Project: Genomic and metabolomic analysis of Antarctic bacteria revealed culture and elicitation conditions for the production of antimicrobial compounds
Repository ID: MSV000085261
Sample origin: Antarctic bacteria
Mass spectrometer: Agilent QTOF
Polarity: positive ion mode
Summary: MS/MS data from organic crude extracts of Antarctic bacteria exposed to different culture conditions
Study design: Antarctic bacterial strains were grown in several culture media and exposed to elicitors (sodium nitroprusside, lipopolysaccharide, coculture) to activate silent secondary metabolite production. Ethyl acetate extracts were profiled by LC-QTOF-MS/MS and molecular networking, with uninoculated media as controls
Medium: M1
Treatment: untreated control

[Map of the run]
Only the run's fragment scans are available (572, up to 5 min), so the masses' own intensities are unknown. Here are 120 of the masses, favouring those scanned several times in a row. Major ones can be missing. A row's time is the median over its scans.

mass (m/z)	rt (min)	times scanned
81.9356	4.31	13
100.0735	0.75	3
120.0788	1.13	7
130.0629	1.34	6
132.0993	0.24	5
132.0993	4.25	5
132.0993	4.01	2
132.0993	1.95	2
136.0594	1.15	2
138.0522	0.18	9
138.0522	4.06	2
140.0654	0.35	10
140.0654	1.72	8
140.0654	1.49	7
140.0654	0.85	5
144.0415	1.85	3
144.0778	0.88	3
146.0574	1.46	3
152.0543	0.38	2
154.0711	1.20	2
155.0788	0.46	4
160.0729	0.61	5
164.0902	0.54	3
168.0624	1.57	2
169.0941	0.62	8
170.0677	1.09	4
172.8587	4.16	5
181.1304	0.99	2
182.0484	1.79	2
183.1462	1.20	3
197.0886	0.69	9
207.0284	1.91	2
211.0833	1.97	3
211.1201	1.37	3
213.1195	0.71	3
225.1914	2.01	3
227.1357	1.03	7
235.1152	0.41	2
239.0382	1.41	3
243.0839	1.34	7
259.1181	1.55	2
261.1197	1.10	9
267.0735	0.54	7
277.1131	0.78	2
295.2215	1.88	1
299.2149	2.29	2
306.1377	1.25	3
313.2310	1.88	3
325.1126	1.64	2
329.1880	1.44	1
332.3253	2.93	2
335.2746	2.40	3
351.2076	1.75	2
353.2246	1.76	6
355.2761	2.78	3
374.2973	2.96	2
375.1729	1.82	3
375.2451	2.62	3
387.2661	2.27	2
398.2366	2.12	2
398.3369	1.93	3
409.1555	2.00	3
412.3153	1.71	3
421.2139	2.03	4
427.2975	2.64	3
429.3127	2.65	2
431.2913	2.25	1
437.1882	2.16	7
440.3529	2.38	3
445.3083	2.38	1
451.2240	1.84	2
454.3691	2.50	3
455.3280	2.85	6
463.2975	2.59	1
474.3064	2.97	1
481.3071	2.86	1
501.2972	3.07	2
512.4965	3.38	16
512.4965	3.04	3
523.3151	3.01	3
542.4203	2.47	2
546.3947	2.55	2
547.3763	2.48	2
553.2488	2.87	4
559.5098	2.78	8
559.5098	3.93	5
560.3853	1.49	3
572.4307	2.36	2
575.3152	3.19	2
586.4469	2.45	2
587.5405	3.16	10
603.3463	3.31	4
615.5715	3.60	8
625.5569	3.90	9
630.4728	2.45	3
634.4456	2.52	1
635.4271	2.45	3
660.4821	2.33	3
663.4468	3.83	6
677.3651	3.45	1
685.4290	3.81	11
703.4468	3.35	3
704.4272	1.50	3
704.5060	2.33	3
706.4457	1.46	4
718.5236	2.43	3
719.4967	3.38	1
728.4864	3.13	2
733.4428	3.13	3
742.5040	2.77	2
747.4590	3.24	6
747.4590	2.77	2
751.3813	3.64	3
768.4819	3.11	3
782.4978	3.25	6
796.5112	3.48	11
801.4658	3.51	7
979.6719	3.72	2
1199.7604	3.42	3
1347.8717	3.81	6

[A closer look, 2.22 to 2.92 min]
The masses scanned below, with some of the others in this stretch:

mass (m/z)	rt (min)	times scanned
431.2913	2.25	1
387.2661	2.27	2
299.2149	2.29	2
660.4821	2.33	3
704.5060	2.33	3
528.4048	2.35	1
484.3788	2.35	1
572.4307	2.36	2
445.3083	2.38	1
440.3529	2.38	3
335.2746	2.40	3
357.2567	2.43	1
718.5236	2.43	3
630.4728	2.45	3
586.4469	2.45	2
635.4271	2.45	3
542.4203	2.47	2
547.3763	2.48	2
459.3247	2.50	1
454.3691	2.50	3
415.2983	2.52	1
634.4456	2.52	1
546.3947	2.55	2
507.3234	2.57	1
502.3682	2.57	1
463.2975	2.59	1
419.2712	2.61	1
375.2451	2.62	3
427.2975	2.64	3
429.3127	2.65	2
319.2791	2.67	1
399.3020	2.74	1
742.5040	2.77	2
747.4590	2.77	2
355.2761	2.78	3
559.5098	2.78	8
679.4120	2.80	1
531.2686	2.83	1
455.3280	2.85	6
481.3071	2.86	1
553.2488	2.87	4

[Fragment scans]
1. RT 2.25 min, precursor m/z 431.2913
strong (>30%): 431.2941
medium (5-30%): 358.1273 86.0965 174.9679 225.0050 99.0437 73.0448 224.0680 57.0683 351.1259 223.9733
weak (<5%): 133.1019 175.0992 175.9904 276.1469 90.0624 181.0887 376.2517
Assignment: By mass alone: 86.0965 C5H12N+, 57.0683 C4H9+. Commonly read as 86.0965 (leucine or isoleucine immonium), though other structures fit.

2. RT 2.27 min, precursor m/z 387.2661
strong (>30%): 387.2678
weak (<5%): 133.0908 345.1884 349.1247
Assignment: Ion formula probably C19H40NaO6+. Another ion of the same compound would help confirm this.

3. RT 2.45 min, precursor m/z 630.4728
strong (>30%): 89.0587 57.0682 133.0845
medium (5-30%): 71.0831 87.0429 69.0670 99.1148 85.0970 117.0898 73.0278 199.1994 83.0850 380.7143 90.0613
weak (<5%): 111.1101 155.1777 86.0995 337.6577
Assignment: [M+NH4]+ of C31H64O11; a weak lead is CCCCCCCCCCCOCCOCCOCCOCCOCCOCCOCCOCCOCCOCCO or something close to it. Class: Organooxygen compounds.
Peaks:
- 57.0682: C4H9+
- 73.0278: C3H5O2+
- 83.0850: C6H11+
- 87.0429: C4H7O2+
- 89.0587: C4H9O2+
- 117.0898: C6H13O2+
- 133.0845: C6H13O3+
- 155.1777: C11H23+

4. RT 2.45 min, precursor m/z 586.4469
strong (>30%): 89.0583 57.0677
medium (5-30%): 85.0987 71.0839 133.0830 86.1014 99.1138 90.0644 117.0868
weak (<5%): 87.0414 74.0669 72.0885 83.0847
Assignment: [M+NH4]+ of C29H60O10; a weak lead is CCCCCCCCCCCOCCOCCOCCOCCOCCOCCOCCOCCOCCO or something close to it. Class: Organooxygen compounds. A better scan would help confirm this.
Peaks:
- 71.0839: C5H11+
- 89.0583: C4H9O2+
Candidates for C29H60O10 [M+NH4]+, with the chance of each:
- CCCCCCCCCCCOCCOCCOCCOCCOCCOCCOCCOCCOCCO (23%)
- not listed (77%)

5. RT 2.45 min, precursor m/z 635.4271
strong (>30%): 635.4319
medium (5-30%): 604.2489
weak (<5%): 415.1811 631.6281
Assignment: Appears at about the same time as scan 3, and the two masses fit one molecule, C31H64O11, as [M+NH4]+ there and [M+Na]+ here. That would make the ion C31H64NaO11+.

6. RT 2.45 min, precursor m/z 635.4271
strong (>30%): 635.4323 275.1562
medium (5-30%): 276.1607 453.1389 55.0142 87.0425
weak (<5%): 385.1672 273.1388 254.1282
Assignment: Elutes with scan 3, and the two masses fit one molecule, C31H64O11, as [M+NH4]+ there and [M+Na]+ here. So this ion is probably C31H64NaO11+.

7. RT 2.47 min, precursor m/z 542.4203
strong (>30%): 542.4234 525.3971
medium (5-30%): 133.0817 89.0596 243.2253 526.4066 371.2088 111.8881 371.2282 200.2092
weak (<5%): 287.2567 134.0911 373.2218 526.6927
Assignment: Ion formula probably C27H60NO9+.
Peaks:
- 89.0596: C4H9O2+
- 287.2567: C17H35O3+
- 371.2282: C16H35O9+
- 525.3971: C27H57O9+
- 542.4234: C27H60NO9+ (precursor)
Candidates for C27H56O9 [M+NH4]+, with the chance of each:
- CCCCCCCCCCCOCCOCCOCCOCCOCCOCCOCCOCCO (48%)
- not listed (52%)

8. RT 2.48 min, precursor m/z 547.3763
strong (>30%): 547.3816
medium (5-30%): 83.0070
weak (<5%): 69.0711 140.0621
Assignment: Ion formula probably C27H56NaO9+. Another ion of the same compound would help confirm this.

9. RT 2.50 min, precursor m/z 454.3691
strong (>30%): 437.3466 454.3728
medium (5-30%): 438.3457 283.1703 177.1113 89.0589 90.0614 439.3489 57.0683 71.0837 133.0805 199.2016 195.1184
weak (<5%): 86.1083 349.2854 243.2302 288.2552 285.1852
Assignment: Ion C23H52NO7+, likely [M+NH4]+ of C23H48O7; structure open. Class: Organooxygen compounds. A better scan would help confirm this.
Peaks:
- 57.0683: C4H9+
- 71.0837: C5H11+
- 89.0589: C4H9O2+
- 177.1113: C8H17O4+
- 243.2302: C15H31O2+
- 437.3466: C23H49O7+
- 454.3728: C23H52NO7+ (precursor)
Candidates for C23H48O7 [M+NH4]+, with the chance of each:
- CCCCCCCCCCCOCCOCCOCCOCCOCCOCCO (19%)
- not listed (81%)

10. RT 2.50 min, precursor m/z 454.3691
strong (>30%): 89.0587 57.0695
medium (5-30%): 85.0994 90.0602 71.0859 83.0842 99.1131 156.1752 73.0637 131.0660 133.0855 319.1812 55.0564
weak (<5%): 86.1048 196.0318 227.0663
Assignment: [M+NH4]+ of C23H48O7; a weak lead is CCCCCCCCCCCOCCOCCOCCOCCOCCOCCO or something close to it. Class: Organooxygen compounds.
Peaks:
- 57.0695: C4H9+
- 71.0859: C5H11+
- 73.0637: C4H9O+
- 83.0842: C6H11+
- 85.0994: C6H13+
- 89.0587: C4H9O2+
- 133.0855: C6H13O3+
- 156.1752: C10H22N+

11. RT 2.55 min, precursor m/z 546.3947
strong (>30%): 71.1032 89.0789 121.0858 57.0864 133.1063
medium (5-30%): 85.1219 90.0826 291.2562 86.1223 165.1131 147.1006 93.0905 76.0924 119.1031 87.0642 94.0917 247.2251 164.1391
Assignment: The ion is C29H56NO8+. A better scan would help confirm this. Much of the strong signal is not assigned to this ion.

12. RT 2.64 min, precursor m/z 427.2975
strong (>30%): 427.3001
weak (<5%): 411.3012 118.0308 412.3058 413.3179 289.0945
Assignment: Ion formula probably C23H43N2O3S+.

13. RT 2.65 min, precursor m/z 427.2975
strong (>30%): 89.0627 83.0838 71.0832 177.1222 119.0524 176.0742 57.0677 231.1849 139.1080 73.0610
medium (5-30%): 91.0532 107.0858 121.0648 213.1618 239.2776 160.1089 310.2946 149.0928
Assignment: By mass alone: 107.0858 C8H11+, 83.0838 C6H11+.

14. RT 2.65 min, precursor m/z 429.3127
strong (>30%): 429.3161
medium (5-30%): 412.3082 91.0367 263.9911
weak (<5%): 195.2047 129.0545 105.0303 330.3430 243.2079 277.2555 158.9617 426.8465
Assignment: Ion formula probably C22H46NaO6+. Another ion of the same compound would help confirm this.

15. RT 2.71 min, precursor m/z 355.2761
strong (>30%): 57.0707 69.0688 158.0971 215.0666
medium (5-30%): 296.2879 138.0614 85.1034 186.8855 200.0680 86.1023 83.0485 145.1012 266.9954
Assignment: Reads as siloxane background ion. A better scan would help confirm this.

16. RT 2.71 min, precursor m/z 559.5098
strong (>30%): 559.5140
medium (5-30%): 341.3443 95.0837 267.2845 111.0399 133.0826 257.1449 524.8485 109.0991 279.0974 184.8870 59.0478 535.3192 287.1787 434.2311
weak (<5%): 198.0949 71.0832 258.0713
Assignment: Ion formula probably C34H68N2NaO2+. Another ion of the same compound would help confirm this.

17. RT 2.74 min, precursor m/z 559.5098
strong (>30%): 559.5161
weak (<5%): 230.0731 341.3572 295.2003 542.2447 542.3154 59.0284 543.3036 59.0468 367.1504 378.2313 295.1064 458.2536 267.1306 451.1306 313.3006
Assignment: The ion is C34H68N2NaO2+. Another ion of the same compound would help confirm this.

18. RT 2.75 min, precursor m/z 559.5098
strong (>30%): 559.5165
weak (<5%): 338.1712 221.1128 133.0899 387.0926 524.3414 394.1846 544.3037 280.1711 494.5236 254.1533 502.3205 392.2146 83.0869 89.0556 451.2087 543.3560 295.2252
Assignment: The ion is C34H68N2NaO2+. Another ion of the same compound would help confirm this.

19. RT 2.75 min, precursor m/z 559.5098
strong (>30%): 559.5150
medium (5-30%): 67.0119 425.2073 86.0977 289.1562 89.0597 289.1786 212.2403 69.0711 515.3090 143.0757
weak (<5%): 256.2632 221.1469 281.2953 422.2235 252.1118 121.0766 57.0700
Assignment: Ion formula probably C34H68N2NaO2+. Another ion of the same compound would help confirm this.

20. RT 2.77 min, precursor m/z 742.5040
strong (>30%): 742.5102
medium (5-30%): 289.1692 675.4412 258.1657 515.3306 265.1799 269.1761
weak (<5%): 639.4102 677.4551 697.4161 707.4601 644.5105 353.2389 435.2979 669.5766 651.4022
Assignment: Ion formula probably C40H72NO11+. A better scan would help confirm this.
Peaks:
- 265.1799: C16H25O3+
- 639.4102: C35H59O10+
- 644.5105: C36H70NO8+
- 675.4412: C39H63O9+
- 677.4551: C39H65O9+
- 742.5102: C40H72NO11+ (precursor)

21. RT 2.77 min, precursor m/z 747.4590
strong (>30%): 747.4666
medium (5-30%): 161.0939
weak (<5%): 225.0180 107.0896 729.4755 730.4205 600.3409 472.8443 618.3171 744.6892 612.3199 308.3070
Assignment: Ion formula probably C40H68NaO11+. A better scan would help confirm this.

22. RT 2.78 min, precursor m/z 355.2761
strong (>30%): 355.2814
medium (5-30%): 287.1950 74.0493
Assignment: Reads as siloxane background ion. A better scan would help confirm this.

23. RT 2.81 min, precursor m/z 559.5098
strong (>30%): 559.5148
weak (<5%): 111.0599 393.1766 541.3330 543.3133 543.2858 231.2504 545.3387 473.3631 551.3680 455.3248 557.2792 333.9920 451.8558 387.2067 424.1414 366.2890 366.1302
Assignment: Ion formula probably C34H68N2NaO2+. Another ion of the same compound would help confirm this.

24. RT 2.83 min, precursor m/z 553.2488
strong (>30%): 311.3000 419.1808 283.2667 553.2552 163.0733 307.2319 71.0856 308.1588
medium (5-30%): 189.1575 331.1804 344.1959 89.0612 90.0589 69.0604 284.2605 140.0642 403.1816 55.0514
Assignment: By mass alone: 71.0856 C5H11+.

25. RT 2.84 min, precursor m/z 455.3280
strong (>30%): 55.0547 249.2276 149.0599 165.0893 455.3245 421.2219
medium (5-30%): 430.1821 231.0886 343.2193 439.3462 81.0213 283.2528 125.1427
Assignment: Ion formula probably C24H48NaO6+. A better scan would help confirm this.

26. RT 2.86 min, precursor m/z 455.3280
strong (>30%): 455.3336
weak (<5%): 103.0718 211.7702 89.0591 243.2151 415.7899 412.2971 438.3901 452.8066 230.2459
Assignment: Ion formula probably C24H48NaO6+. A better scan would help confirm this.

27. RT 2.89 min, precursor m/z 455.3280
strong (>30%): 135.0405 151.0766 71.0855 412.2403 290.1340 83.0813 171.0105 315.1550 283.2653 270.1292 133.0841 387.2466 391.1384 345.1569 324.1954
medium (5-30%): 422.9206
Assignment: Ion formula probably C24H48NaO6+. A better scan would help confirm this.

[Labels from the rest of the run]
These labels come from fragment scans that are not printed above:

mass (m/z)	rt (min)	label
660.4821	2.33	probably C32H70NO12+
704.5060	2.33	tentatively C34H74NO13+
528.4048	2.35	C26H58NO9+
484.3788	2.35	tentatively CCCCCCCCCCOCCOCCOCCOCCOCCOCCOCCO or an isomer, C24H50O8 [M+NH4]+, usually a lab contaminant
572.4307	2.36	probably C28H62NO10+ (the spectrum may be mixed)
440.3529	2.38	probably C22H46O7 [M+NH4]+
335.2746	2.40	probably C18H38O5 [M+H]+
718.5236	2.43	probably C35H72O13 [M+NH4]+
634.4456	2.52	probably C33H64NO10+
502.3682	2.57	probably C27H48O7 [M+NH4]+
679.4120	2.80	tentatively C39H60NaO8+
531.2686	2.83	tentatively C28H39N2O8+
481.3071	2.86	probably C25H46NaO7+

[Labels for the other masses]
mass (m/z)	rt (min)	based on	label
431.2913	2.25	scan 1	no label
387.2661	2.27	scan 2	tentatively C19H40NaO6+
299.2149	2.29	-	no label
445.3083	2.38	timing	probably [M+Na]+ of the molecule that gives 440.3529 (C22H46O7)
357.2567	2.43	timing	probably [M+Na]+ of the molecule that gives 335.2746 (C18H38O5)
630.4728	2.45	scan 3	tentatively CCCCCCCCCCCOCCOCCOCCOCCOCCOCCOCCOCCOCCOCCO or an isomer, C31H64O11 [M+NH4]+, usually a lab contaminant
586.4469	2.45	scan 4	tentatively CCCCCCCCCCCOCCOCCOCCOCCOCCOCCOCCOCCOCCO or an isomer, C29H60O10 [M+NH4]+, usually a lab contaminant
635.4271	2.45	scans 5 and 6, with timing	probably [M+Na]+ of the molecule that gives 630.4728 (tentatively CCCCCCCCCCCOCCOCCOCCOCCOCCOCCOCCOCCOCCOCCO or an isomer), usually a lab contaminant
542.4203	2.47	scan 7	tentatively C27H60NO9+
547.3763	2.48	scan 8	tentatively C27H56NaO9+
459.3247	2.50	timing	probably [M+Na]+ of the molecule that gives 454.3691 (tentatively CCCCCCCCCCCOCCOCCOCCOCCOCCOCCO or an isomer), usually a lab contaminant
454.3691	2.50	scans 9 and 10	tentatively CCCCCCCCCCCOCCOCCOCCOCCOCCOCCO or an isomer, C23H48O7 [M+NH4]+, usually a lab contaminant
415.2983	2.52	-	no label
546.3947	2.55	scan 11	probably C29H56NO8+ (the spectrum may be mixed)
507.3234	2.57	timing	probably [M+Na]+ of the molecule that gives 502.3682 (C27H48O7)
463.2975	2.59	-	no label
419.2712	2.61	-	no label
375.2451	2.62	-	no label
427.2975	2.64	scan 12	tentatively C23H43N2O3S+
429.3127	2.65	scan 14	tentatively C22H46NaO6+
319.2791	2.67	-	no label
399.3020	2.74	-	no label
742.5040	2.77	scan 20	tentatively C40H72NO11+
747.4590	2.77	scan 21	tentatively C40H68NaO11+
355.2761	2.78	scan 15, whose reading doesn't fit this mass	no label
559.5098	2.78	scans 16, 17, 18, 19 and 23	tentatively C34H68N2NaO2+
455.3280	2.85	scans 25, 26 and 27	tentatively C24H48NaO6+
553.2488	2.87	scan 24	no label

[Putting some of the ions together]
- At 2.38 min, 2 masses probably come from one molecule, C22H46O7: 440.3529 [M+NH4]+ and 445.3083 [M+Na]+.
- At 2.40 min, 2 masses probably come from one molecule, C18H38O5: 335.2746 [M+H]+ and 357.2567 [M+Na]+.
- At 2.45 min, 2 masses probably come from one molecule, tentatively CCCCCCCCCCCOCCOCCOCCOCCOCCOCCOCCOCCOCCOCCO or an isomer (C31H64O11), usually a lab contaminant: 630.4728 [M+NH4]+ and 635.4271 [M+Na]+.
- At 2.50 min, 2 masses probably come from one molecule, tentatively CCCCCCCCCCCOCCOCCOCCOCCOCCOCCO or an isomer (C23H48O7), usually a lab contaminant: 454.3691 [M+NH4]+ and 459.3247 [M+Na]+.
- At 2.57 min, 2 masses probably come from one molecule, C27H48O7: 502.3682 [M+NH4]+ and 507.3234 [M+Na]+.